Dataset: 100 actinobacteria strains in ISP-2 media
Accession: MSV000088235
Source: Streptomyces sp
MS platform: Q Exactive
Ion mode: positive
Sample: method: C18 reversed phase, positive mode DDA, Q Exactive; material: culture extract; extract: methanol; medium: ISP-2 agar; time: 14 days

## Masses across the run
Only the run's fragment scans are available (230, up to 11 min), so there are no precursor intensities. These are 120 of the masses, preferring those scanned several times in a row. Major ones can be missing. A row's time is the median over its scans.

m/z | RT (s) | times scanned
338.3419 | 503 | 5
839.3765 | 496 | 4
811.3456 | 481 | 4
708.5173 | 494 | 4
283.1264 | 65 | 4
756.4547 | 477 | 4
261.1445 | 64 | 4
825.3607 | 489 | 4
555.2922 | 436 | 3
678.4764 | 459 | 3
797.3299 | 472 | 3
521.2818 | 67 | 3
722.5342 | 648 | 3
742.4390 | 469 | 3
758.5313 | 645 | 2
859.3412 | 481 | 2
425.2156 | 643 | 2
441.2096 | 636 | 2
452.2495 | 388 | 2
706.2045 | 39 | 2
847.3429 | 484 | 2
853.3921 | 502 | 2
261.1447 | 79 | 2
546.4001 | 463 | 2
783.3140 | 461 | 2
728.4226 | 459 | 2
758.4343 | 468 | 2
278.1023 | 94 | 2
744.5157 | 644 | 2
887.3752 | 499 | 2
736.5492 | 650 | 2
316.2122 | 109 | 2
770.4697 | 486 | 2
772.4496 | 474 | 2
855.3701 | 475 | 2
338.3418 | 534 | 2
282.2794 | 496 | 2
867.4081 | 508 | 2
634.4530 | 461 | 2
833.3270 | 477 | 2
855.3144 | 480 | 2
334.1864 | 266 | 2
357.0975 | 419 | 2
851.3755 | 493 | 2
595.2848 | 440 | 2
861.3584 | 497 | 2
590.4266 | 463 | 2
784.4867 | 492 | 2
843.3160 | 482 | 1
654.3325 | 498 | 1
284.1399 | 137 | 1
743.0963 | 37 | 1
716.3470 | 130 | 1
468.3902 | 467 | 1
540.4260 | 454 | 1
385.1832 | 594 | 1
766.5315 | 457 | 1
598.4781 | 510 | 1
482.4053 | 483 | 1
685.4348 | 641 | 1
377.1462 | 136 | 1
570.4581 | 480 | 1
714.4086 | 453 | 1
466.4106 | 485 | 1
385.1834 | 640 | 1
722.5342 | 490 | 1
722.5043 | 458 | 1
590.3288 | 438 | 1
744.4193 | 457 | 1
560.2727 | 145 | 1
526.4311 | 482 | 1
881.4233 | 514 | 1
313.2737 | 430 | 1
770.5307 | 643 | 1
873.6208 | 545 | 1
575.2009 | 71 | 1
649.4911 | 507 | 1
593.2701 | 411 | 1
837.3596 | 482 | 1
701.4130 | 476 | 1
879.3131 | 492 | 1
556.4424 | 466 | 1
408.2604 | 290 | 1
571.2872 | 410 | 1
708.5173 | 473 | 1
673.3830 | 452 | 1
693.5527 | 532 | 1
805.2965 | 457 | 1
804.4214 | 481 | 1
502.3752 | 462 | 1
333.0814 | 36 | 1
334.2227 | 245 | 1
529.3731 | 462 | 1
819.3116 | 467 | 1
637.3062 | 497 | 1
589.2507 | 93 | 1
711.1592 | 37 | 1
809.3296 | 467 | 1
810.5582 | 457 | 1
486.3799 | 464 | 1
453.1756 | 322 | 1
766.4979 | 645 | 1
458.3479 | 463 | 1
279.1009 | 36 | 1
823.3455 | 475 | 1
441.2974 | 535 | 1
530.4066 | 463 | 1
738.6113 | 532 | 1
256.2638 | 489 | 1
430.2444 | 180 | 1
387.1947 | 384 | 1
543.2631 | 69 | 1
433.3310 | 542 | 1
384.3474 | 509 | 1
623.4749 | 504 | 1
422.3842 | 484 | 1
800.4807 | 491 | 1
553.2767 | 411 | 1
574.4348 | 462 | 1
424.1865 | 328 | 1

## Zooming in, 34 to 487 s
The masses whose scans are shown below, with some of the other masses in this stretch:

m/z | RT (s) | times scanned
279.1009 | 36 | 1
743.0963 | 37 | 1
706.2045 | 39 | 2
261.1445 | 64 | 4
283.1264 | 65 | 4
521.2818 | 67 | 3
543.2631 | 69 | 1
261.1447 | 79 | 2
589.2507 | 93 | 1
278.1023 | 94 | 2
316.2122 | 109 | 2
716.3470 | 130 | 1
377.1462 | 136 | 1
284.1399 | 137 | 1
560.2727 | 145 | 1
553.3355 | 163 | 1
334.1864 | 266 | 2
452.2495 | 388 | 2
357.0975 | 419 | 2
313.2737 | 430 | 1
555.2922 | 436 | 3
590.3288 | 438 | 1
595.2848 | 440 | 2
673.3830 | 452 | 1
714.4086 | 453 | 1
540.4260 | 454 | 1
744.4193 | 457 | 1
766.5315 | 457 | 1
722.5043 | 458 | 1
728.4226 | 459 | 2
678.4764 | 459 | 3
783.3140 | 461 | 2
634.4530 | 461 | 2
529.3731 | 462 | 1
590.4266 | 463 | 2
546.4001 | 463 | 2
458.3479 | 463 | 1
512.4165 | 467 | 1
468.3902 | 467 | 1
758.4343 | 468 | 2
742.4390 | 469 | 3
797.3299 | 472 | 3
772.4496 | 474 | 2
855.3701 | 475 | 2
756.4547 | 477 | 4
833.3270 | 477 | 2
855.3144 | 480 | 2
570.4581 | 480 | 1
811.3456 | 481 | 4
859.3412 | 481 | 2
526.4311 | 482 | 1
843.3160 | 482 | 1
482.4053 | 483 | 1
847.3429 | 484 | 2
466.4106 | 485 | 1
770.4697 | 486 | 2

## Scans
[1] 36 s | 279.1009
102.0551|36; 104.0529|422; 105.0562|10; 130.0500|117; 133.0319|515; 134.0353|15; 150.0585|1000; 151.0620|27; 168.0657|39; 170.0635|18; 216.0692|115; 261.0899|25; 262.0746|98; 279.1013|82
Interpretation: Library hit: gamma-Glutamylmethionine; C10H18N2O5S; [M+H]+; CSCCC(N=C(O)CCC(N)C(=O)O)C(=O)O.
Peak formulas, by exact mass:
m/z 279.1013 C10H19N2O5S+ precursor
m/z 262.0746 C10H16NO5S+ loss of NH3
m/z 261.0899 C10H17N2O4S+ loss of H2O
m/z 216.0692 C9H14NO3S+ loss of CH5NO2
m/z 170.0635 C8H12NOS+
m/z 168.0657 C8H10NO3+
m/z 150.0585 C5H12NO2S+
m/z 133.0319 C5H9O2S+
m/z 130.0500 C5H8NO3+
m/z 104.0529 C4H10NS+
m/z 102.0551 C4H8NO2+

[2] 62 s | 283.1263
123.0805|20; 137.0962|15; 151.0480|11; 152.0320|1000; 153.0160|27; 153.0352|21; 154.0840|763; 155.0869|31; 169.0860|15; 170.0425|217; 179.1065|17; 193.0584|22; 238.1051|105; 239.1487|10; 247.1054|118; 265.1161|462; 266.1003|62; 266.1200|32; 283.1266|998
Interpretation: [M+Na]+ of C11H20N2O5; a weak lead is gamma-Glutamylleucine, CC(C)CC(NC(=O)CCC(N)C(=O)O)C(=O)O or something close to it. Estimated probability 0.54.
Peak formulas, by exact mass:
m/z 283.1266 C11H20N2NaO5+ precursor
m/z 266.1003 C11H17NNaO5+ loss of NH3
m/z 265.1161 C11H18N2NaO4+ loss of H2O
m/z 238.1051 C10H17NNaO4+ loss of CH3NO
m/z 170.0425 C5H9NNaO4+
m/z 154.0840 C6H13NNaO2+
m/z 152.0320 C5H7NNaO3+
Candidates for C11H20N2O5 [M+Na]+, with the chance of each:
gamma-Glutamylleucine, CC(C)CC(NC(=O)CCC(N)C(=O)O)C(=O)O: 0.15
gamma-Glu-Ile, CCC(C)C(NC(=O)CCC(N)C(=O)O)C(=O)O: 0.05
other: 0.80

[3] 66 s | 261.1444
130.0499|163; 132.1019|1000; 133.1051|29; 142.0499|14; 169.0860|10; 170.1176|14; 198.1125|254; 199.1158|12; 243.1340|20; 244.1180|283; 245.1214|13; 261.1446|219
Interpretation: Elutes with scan 2, and the two masses fit one molecule, C11H20N2O5, as [M+Na]+ there and [M+H]+ here. That would make the ion C11H21N2O5+.
Peak formulas, by exact mass:
m/z 261.1446 C11H21N2O5+ precursor
m/z 244.1180 C11H18NO5+ loss of NH3
m/z 198.1125 C10H16NO3+ loss of CH5NO2
m/z 132.1019 C6H14NO2+
m/z 130.0499 C5H8NO3+

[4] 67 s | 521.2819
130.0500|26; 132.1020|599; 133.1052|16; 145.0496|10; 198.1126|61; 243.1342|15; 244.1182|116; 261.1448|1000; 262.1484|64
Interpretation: Comes out with scan 2, and together they fit one molecule, C11H20N2O5, as [M+Na]+ there and [2M+H]+ here. So this ion is probably C22H41N4O10+.
Peak formulas, by exact mass:
m/z 261.1448 C11H21N2O5+
m/z 244.1182 C11H18NO5+
m/z 198.1126 C10H16NO3+
m/z 132.1020 C6H14NO2+

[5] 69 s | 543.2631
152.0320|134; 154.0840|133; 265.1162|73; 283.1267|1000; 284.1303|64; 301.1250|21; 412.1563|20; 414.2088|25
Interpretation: Appears at about the same time as scan 2, and together they fit one molecule, C11H20N2O5, as [M+Na]+ there and [2M+Na]+ here. The ion is then C22H40N4NaO10+.
Peak formulas, by exact mass:
m/z 283.1267 C11H20N2NaO5+
m/z 265.1162 C11H18N2NaO4+
m/z 154.0840 C6H13NNaO2+
m/z 152.0320 C5H7NNaO3+

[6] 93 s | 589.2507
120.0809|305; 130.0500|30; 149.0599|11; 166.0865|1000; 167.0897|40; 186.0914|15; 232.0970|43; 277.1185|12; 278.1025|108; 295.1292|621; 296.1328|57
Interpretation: Ion formula C28H37N4O10+; adduct and structure open. Estimated probability 1.00.
Peak formulas, by exact mass:
m/z 295.1292 C14H19N2O5+
m/z 278.1025 C14H16NO5+
m/z 232.0970 C13H14NO3+
m/z 166.0865 C9H12NO2+
m/z 120.0809 C8H10N+

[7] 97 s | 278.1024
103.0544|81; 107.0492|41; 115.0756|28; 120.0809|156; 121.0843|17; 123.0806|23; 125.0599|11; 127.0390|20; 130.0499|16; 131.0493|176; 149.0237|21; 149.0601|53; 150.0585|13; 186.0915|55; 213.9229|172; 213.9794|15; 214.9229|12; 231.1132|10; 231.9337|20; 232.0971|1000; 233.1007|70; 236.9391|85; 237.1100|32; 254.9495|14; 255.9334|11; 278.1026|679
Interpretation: Ion formula C14H16NO5+; adduct and structure open. Estimated probability 0.99.
Peak formulas, by exact mass:
m/z 278.1026 C14H16NO5+ precursor
m/z 232.0971 C13H14NO3+ loss of CH2O2
m/z 186.0915 C12H12NO+ loss of C2H4O4
m/z 149.0601 C9H9O2+
m/z 131.0493 C9H7O+
m/z 120.0809 C8H10N+
m/z 107.0492 C7H7O+
m/z 103.0544 C8H7+

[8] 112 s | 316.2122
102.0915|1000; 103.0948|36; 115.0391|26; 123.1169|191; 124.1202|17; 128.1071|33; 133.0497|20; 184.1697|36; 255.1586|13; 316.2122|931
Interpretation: Ion C16H30NO5+, likely [M+H]+ of C16H29NO5; structure open. Estimated probability 0.91. Class: Fatty Acyls.
Peak formulas, by exact mass:
m/z 316.2122 C16H30NO5+ precursor
m/z 123.1169 C9H15+
m/z 102.0915 C5H12NO+
Candidates for C16H29NO5 [M+H]+, with the chance of each:
COC(=O)CCC(=O)OCCN1C(C)(C)CC(O)CC1(C)C: 0.11
CC1(C)CC(OC(=O)CCCC(=O)O)CC(C)(C)N1CCO (in silico): 0.03
COC(=O)CCC(=O)OC1CC(C)(C)N(CCO)C(C)(C)C1 (in silico): 0.03
other: 0.83

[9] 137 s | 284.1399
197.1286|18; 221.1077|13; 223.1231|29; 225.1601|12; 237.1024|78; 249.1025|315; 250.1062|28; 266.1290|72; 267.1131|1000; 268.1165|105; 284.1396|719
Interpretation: Ion formula C16H18N3O2+; adduct and structure open. Estimated probability 0.97.
Peak formulas, by exact mass:
m/z 284.1396 C16H18N3O2+ precursor
m/z 267.1131 C16H15N2O2+ loss of NH3
m/z 266.1290 C16H16N3O+ loss of H2O
m/z 249.1025 C16H13N2O+ loss of H2O + NH3
m/z 237.1024 C15H13N2O+ loss of CH5NO

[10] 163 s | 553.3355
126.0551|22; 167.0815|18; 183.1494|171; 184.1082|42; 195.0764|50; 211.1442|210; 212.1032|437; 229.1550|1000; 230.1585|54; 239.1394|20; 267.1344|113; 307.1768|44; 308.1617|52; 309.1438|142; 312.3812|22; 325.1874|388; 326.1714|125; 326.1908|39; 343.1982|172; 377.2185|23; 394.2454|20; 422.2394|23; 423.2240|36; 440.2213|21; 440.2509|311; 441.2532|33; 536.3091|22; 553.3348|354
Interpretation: Ion C26H45N6O7+, likely [M+H]+ of C26H44N6O7; structure open. Estimated probability 1.00.
Peak formulas, by exact mass:
m/z 553.3348 C26H45N6O7+ precursor
m/z 440.2509 C20H34N5O6+
m/z 343.1982 C15H27N4O5+
m/z 326.1714 C15H24N3O5+
m/z 325.1874 C15H25N4O4+
m/z 309.1438 C15H21N2O5+
m/z 229.1550 C11H21N2O3+
m/z 212.1032 C9H14N3O3+
m/z 211.1442 C11H19N2O2+
m/z 195.0764 C9H11N2O3+
m/z 184.1082 C8H14N3O2+
m/z 183.1494 C10H19N2O+

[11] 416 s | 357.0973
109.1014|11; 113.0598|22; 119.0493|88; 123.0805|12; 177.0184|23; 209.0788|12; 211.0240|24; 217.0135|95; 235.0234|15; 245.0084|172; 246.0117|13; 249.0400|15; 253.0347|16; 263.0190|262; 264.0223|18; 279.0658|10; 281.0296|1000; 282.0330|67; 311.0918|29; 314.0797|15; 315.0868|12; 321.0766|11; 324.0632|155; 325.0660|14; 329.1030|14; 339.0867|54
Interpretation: Ion C19H17O7+, likely [M+H]+ of C19H16O7; structure open. Some main peaks are unassigned, so the spectrum may be mixed.

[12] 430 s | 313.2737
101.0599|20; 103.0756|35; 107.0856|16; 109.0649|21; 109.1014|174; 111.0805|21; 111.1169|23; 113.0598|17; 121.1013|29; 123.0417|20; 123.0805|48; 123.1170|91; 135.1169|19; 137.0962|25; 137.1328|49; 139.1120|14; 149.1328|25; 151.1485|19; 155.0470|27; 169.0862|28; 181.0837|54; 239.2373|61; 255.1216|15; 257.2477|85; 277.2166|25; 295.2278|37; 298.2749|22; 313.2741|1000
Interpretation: Ion formula C19H37O3+; adduct and structure open. Estimated probability 0.90.
Peak formulas, by exact mass:
m/z 313.2741 C19H37O3+ precursor
m/z 257.2477 C16H33O2+ loss of C3H4O
m/z 239.2373 C16H31O+ loss of C3H6O2
m/z 151.1485 C11H19+
m/z 149.1328 C11H17+
m/z 139.1120 C9H15O+
m/z 137.1328 C10H17+
m/z 137.0962 C9H13O+
m/z 135.1169 C10H15+
m/z 123.1170 C9H15+
m/z 123.0805 C8H11O+
m/z 121.1013 C9H13+
m/z 113.0598 C6H9O2+
m/z 111.1169 C8H15+
m/z 111.0805 C7H11O+
m/z 109.1014 C8H13+
m/z 109.0649 C7H9O+
m/z 107.0856 C8H11+
m/z 103.0756 C5H11O2+
m/z 101.0599 C5H9O2+
Candidates for C19H36O3 [M+H]+, with the chance of each:
Glycidyl Palmitate, CCCCCCCCCCCCCCCC(=O)OCC1CO1: 0.21
other: 0.79

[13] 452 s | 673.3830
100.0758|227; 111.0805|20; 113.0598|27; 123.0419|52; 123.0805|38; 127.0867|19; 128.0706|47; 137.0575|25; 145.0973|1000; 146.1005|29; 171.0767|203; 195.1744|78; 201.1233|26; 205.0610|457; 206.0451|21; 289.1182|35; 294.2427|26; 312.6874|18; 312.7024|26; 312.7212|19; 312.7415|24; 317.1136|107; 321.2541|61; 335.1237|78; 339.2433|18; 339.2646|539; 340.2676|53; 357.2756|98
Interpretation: Small ions: 145.0973 C6H13N2O2+, 100.0758 C5H10NO+.

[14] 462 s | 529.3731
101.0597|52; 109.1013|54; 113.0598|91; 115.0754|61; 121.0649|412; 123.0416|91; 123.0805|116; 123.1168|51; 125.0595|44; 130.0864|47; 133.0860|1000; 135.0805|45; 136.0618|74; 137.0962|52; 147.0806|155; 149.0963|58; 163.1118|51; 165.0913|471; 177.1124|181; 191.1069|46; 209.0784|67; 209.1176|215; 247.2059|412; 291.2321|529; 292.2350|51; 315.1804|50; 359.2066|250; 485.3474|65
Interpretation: [M+H]+ of C29H52O8; a weak lead is CCCCCCCCCc1ccc(OCCOCCOCCOCCOCCOCCOCCO)cc1 or something close to it. Estimated probability 0.50.
Peak formulas, by exact mass:
m/z 485.3474 C27H49O7+ loss of C2H4O
m/z 359.2066 C18H31O7+
m/z 315.1804 C16H27O6+
m/z 291.2321 C19H31O2+
m/z 247.2059 C17H27O+
m/z 209.1176 C12H17O3+
m/z 191.1069 C12H15O2+
m/z 165.0913 C10H13O2+
m/z 163.1118 C11H15O+
m/z 149.0963 C10H13O+
m/z 147.0806 C10H11O+
m/z 137.0962 C9H13O+
m/z 135.0805 C9H11O+
m/z 125.0595 C7H9O2+
m/z 123.1168 C9H15+
m/z 123.0805 C8H11O+
m/z 121.0649 C8H9O+
m/z 115.0754 C6H11O2+
m/z 113.0598 C6H9O2+
m/z 109.1013 C8H13+
m/z 101.0597 C5H9O2+
Candidates for C29H52O8 [M+H]+, with the chance of each:
CCCCCCCCCc1ccc(OCCOCCOCCOCCOCCOCCOCCO)cc1: 0.38
CCCCCCC(C)(C)c1ccc(OCCOCCOCCOCCOCCOCCOCCO)cc1: 0.07
CCCCCCCCCc1ccccc1OCCOCCOCCOCCOCCOCCOCCO: 0.05
other: 0.50

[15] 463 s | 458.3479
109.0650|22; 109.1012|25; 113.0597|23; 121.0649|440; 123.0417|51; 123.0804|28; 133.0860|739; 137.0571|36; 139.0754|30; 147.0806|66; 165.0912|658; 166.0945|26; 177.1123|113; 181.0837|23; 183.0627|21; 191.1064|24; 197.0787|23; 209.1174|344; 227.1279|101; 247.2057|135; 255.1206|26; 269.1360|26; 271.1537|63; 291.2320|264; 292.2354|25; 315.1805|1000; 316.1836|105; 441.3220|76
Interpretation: Ion C25H48NO6+, likely [M+NH4]+ of C25H44O6; structure open. Estimated probability 0.98.
Peak formulas, by exact mass:
m/z 441.3220 C25H45O6+ loss of NH3
m/z 315.1805 C16H27O6+
m/z 271.1537 C14H23O5+
m/z 247.2057 C17H27O+
m/z 227.1279 C12H19O4+
m/z 209.1174 C12H17O3+
m/z 165.0912 C10H13O2+
m/z 147.0806 C10H11O+
m/z 121.0649 C8H9O+
Candidates for C25H44O6 [M+NH4]+, with the chance of each:
CCCCCCC(C)(C)c1ccc(OCCOCCOCCOCCOCCO)cc1: 0.43
CCCCCCCCCc1ccc(OCCOCCOCCOCCOCCO)cc1: 0.11
CCCCCC(C)(CC)c1ccc(OCCOCCOCCOCCOCCO)cc1: 0.04
CCC(C)CCC(CC)c1ccc(OCCOCCOCCOCCOCCO)cc1: 0.04
other: 0.38

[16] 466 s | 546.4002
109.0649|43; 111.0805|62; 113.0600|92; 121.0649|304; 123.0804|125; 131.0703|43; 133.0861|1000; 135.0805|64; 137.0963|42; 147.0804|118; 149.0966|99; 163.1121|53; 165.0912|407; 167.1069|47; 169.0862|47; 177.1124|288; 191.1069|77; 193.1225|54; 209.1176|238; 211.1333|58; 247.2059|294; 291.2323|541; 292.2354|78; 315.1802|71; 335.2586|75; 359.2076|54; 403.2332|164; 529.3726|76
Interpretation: Elutes with scan 14, and together they fit one molecule, C29H52O8, as [M+H]+ there and [M+NH4]+ here. [M+NH4]+ of C29H52O8; a weak lead is CCCCCCCCCc1ccc(OCCOCCOCCOCCOCCOCCOCCO)cc1 or something close to it. Estimated probability 0.51.
Peak formulas, by exact mass:
m/z 529.3726 C29H53O8+ loss of NH3
m/z 403.2332 C20H35O8+
m/z 359.2076 C18H31O7+
m/z 315.1802 C16H27O6+
m/z 291.2323 C19H31O2+
m/z 247.2059 C17H27O+
m/z 211.1333 C12H19O3+
m/z 209.1176 C12H17O3+
m/z 193.1225 C12H17O2+
m/z 191.1069 C12H15O2+
m/z 169.0862 C9H13O3+
m/z 167.1069 C10H15O2+
m/z 165.0912 C10H13O2+
m/z 163.1121 C11H15O+
m/z 149.0966 C10H13O+
m/z 147.0804 C10H11O+
m/z 137.0963 C9H13O+
m/z 135.0805 C9H11O+
m/z 131.0703 C6H11O3+
m/z 123.0804 C8H11O+
m/z 121.0649 C8H9O+
m/z 113.0600 C6H9O2+
m/z 111.0805 C7H11O+
m/z 109.0649 C7H9O+
Candidates for C29H52O8 [M+NH4]+, with the chance of each:
CCCCCCCCCc1ccc(OCCOCCOCCOCCOCCOCCOCCO)cc1: 0.21
CCCCCCC(C)(C)c1ccc(OCCOCCOCCOCCOCCOCCOCCO)cc1: 0.17
other: 0.62

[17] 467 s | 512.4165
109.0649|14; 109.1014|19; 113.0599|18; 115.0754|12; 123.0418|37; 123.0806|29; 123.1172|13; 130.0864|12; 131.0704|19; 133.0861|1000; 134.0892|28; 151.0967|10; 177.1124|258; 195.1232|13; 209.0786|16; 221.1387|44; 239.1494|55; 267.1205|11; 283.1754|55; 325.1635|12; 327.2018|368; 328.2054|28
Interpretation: Ion C26H58NO8+, likely [M+NH4]+ of C26H54O8; structure open. Estimated probability 0.96. Class: Organooxygen compounds.
Peak formulas, by exact mass:
m/z 327.2018 C14H31O8+
m/z 283.1754 C12H27O7+
m/z 239.1494 C10H23O6+
m/z 221.1387 C10H21O5+
m/z 177.1124 C8H17O4+
m/z 133.0861 C6H13O3+
Candidates for C26H54O8 [M+NH4]+, with the chance of each:
Dodecylheptaglycol, CCCCCCCCCCCCOCCOCCOCCOCCOCCOCCOCCO: 0.38
CCCCCCCCCCC(C)OCCOCCOCCOCCOCCOCCOCCO (in silico): 0.04
CCCCCCCC(CCCC)OCCOCCOCCOCCOCCOCCOCCO: 0.04
other: 0.54

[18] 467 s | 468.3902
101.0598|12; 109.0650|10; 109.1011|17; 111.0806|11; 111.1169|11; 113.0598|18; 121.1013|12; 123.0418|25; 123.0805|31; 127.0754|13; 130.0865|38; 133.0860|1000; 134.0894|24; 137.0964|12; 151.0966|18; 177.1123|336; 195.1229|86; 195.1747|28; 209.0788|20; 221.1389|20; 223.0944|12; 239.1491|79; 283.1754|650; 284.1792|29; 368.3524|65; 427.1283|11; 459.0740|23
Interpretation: Ion C24H54NO7+, likely [M+NH4]+ of C24H50O7; structure open. Estimated probability 0.96.
Peak formulas, by exact mass:
m/z 368.3524 C23H46NO2+
m/z 283.1754 C12H27O7+
m/z 239.1491 C10H23O6+
m/z 195.1229 C8H19O5+

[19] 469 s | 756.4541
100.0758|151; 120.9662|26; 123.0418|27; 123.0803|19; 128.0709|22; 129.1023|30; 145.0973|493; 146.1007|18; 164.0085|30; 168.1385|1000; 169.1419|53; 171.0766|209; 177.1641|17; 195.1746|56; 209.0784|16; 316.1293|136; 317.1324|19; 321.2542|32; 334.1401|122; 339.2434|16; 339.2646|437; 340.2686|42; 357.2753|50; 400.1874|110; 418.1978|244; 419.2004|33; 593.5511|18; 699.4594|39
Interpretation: Ion C40H62N5O9+, likely [M+H]+ of C40H61N5O9; structure open. This scan alone may not settle the call. Estimated probability 0.77.
Peak formulas, by exact mass:
m/z 418.1978 C21H28N3O6+
m/z 400.1874 C21H26N3O5+
m/z 357.2753 C19H37N2O4+
m/z 339.2646 C19H35N2O3+
m/z 334.1401 C16H20N3O5+
m/z 316.1293 C16H18N3O4+
m/z 195.1746 C13H23O+
m/z 171.0766 C7H11N2O3+
m/z 168.1385 C10H18NO+
m/z 145.0973 C6H13N2O2+
m/z 100.0758 C5H10NO+

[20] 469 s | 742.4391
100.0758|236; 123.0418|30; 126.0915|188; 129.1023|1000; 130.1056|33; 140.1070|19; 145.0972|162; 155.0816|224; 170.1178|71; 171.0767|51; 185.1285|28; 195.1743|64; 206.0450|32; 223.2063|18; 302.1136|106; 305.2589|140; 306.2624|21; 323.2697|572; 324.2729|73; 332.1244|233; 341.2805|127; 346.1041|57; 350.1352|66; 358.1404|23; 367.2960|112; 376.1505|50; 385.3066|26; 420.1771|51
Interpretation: [M+H]+ of C39H59N5O9; a weak lead is Nocardimicin C, CCCCCCCCCCCC(OC(=O)C(CCCCN(O)C(C)=O)NC(=O)c1coc(-c2ccccc2O)n1)C(C)C(=O)NC1CCCCNC1=O or something close to it. Estimated probability 0.50. Class: Carboxylic acids and derivatives.
Peak formulas, by exact mass:
m/z 420.1771 C20H26N3O7+
m/z 376.1505 C18H22N3O6+
m/z 367.2960 C21H39N2O3+
m/z 350.1352 C16H20N3O6+
m/z 346.1041 C16H16N3O6+
m/z 341.2805 C19H37N2O3+
m/z 332.1244 C16H18N3O5+
m/z 323.2697 C19H35N2O2+
m/z 305.2589 C19H33N2O+
m/z 302.1136 C15H16N3O4+
m/z 195.1743 C13H23O+
m/z 171.0767 C7H11N2O3+
m/z 170.1178 C9H16NO2+
m/z 155.0816 C7H11N2O2+
m/z 145.0972 C6H13N2O2+
m/z 129.1023 C6H13N2O+
m/z 126.0915 C7H12NO+
m/z 100.0758 C5H10NO+

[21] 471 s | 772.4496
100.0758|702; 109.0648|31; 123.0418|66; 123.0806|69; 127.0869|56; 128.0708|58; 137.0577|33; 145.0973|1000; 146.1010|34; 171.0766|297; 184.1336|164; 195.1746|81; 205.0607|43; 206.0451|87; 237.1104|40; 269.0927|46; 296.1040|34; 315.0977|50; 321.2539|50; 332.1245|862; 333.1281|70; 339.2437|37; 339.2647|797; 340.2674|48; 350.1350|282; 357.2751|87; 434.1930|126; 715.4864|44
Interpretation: Ion C40H62N5O10+, likely [M+H]+ of C40H61N5O10; structure open. Estimated probability 0.83.
Peak formulas, by exact mass:
m/z 434.1930 C21H28N3O7+
m/z 357.2751 C19H37N2O4+
m/z 350.1350 C16H20N3O6+
m/z 339.2647 C19H35N2O3+
m/z 332.1245 C16H18N3O5+
m/z 321.2539 C19H33N2O2+
m/z 315.0977 C16H15N2O5+
m/z 269.0927 C15H13N2O3+
m/z 205.0607 C10H9N2O3+
m/z 195.1746 C13H23O+
m/z 184.1336 C10H18NO2+
m/z 171.0766 C7H11N2O3+
m/z 145.0973 C6H13N2O2+
m/z 128.0708 C6H10NO2+
m/z 127.0869 C6H11N2O+
m/z 123.0806 C8H11O+
m/z 100.0758 C5H10NO+
Candidates for C40H61N5O10 [M+H]+, with the chance of each:
CCCCCCCCCCCCCC(OC(=O)C(CCCCN(O)C=O)NC(=O)c1coc(-c2ccccc2O)n1)C(C)C(=O)NC1CCCCN(O)C1=O: 0.21
CCCCCCCCCCCC(OC(=O)C(CCCCN(O)C(=O)CC)NC(=O)c1coc(-c2ccccc2O)n1)C(C)C(=O)NC1CCCCN(O)C1=O: 0.19
Nocobactin NA-b, CCCCCCCCCCCC(OC(=O)C(CCCCN(O)C(C)=O)NC(=O)c1nc(-c2ccccc2O)oc1C)C(C)C(=O)NC1CCCCN(O)C1=O: 0.05
other: 0.55

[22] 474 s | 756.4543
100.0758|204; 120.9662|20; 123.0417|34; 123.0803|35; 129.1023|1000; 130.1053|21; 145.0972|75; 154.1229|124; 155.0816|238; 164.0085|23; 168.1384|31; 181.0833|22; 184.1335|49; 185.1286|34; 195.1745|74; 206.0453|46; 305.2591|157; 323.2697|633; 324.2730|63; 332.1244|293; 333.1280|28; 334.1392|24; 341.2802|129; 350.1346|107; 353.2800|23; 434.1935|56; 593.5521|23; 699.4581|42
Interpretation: Best ion formula, uncertain: C40H62N5O9+. This scan alone may not settle the call. Estimated probability 0.73.
Peak formulas, by exact mass:
m/z 434.1935 C21H28N3O7+
m/z 350.1346 C16H20N3O6+
m/z 341.2802 C19H37N2O3+
m/z 332.1244 C16H18N3O5+
m/z 323.2697 C19H35N2O2+
m/z 305.2591 C19H33N2O+
m/z 195.1745 C13H23O+
m/z 184.1335 C10H18NO2+
m/z 155.0816 C7H11N2O2+
m/z 154.1229 C9H16NO+
m/z 145.0972 C6H13N2O2+
m/z 129.1023 C6H13N2O+
m/z 100.0758 C5H10NO+

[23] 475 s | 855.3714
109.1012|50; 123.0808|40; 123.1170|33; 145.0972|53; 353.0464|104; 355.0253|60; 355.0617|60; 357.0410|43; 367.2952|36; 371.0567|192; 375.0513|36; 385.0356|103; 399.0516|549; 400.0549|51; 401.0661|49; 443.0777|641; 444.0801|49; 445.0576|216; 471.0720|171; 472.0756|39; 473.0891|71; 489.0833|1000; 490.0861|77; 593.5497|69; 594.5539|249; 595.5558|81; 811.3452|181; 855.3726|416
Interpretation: Small ions: 145.0972 C6H13N2O2+, 109.1012 C8H13+.

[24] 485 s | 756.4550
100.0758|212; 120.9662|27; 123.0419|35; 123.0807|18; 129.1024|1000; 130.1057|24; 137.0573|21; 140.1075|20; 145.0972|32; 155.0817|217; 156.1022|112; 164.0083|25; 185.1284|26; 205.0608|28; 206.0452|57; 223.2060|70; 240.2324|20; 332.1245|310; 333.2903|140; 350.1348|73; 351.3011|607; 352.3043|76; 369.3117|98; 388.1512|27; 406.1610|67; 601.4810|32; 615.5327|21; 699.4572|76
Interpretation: Ion C40H62N5O9+, likely [M+H]+ of C40H61N5O9; structure open. Estimated probability 0.71.
Peak formulas, by exact mass:
m/z 369.3117 C21H41N2O3+
m/z 351.3011 C21H39N2O2+
m/z 350.1348 C16H20N3O6+
m/z 333.2903 C21H37N2O+
m/z 332.1245 C16H18N3O5+
m/z 223.2060 C15H27O+
m/z 156.1022 C8H14NO2+
m/z 155.0817 C7H11N2O2+
m/z 129.1024 C6H13N2O+
m/z 100.0758 C5H10NO+

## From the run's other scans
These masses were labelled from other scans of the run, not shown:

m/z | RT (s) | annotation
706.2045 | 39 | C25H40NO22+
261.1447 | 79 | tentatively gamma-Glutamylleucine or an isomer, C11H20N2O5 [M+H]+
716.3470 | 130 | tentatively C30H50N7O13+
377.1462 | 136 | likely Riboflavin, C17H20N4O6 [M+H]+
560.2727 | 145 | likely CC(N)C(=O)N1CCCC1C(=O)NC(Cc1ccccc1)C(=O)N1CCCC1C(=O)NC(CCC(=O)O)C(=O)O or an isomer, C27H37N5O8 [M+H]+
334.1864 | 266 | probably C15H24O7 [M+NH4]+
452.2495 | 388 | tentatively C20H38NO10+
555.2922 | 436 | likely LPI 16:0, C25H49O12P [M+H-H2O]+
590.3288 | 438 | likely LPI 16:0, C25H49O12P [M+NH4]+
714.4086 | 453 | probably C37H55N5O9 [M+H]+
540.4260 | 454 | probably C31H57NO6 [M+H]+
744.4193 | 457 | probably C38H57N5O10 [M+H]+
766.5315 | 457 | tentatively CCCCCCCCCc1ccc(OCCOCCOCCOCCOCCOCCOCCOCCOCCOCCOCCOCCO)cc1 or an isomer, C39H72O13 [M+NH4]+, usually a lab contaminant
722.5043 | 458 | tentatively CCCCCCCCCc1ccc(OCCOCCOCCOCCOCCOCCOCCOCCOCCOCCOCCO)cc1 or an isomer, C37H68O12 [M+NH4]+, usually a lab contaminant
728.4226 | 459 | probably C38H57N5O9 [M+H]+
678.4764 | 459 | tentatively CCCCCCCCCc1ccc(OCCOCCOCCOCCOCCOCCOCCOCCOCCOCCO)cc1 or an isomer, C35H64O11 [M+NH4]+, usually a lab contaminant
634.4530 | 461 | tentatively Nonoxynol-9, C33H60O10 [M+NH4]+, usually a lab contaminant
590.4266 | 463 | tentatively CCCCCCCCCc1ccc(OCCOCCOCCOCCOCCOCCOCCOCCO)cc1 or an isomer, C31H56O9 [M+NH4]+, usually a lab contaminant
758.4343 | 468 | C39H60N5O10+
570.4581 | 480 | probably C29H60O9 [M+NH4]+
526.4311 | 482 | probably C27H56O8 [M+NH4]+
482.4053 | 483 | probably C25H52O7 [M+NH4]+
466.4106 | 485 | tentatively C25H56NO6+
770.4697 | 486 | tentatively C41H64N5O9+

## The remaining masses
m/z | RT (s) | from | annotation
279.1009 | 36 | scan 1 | putatively gamma-Glutamylmethionine, C10H18N2O5S [M+H]+
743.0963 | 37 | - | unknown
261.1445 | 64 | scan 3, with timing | probably [M+H]+ of the molecule that gives 283.1264 (tentatively gamma-Glutamylleucine or an isomer)
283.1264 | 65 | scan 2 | tentatively gamma-Glutamylleucine or an isomer, C11H20N2O5 [M+Na]+
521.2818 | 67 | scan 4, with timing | probably [2M+H]+ of the molecule that gives 283.1264 (tentatively gamma-Glutamylleucine or an isomer)
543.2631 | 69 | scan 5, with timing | probably [2M+Na]+ of the molecule that gives 283.1264 (tentatively gamma-Glutamylleucine or an isomer)
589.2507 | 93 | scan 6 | C28H37N4O10+
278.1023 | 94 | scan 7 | C14H16NO5+
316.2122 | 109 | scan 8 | probably C16H29NO5 [M+H]+
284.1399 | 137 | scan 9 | C16H18N3O2+
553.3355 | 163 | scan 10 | probably C26H44N6O7 [M+H]+
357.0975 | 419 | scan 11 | probably C19H16O7 [M+H]+ (the spectrum may be mixed)
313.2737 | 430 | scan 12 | C19H37O3+
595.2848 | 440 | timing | probably [M+Na]+ of the molecule that gives 590.3288 (likely LPI 16:0)
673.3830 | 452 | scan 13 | unknown
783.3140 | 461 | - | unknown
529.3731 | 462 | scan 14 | tentatively CCCCCCCCCc1ccc(OCCOCCOCCOCCOCCOCCOCCO)cc1 or an isomer, C29H52O8 [M+H]+, usually a lab contaminant
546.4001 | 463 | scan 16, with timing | probably [M+NH4]+ of the molecule that gives 529.3731 (tentatively CCCCCCCCCc1ccc(OCCOCCOCCOCCOCCOCCOCCO)cc1 or an isomer), usually a lab contaminant
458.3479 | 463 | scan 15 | probably C25H44O6 [M+NH4]+, in a PEG-type series, so probably a contaminant
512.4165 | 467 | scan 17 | probably C26H54O8 [M+NH4]+
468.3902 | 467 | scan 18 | probably C24H50O7 [M+NH4]+
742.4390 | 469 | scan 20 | tentatively Nocardimicin C or an isomer, C39H59N5O9 [M+H]+
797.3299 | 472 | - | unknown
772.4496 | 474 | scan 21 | probably C40H61N5O10 [M+H]+
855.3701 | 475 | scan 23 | unknown
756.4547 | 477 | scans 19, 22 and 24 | probably C40H61N5O9 [M+H]+
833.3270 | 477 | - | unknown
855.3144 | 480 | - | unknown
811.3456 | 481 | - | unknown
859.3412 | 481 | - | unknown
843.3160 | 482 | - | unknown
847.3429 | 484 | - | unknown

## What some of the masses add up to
- At 65 s, 4 masses probably come from one molecule, tentatively gamma-Glutamylleucine or an isomer (C11H20N2O5): 283.1264 [M+Na]+, 261.1445 [M+H]+, 521.2818 [2M+H]+ and 543.2631 [2M+Na]+.
- At 438 s, 2 masses probably come from one molecule, likely LPI 16:0 (C25H49O12P): 590.3288 [M+NH4]+ and 595.2848 [M+Na]+.
- At 462 s, 2 masses probably come from one molecule, tentatively CCCCCCCCCc1ccc(OCCOCCOCCOCCOCCOCCOCCO)cc1 or an isomer (C29H52O8), usually a lab contaminant: 529.3731 [M+H]+ and 546.4001 [M+NH4]+.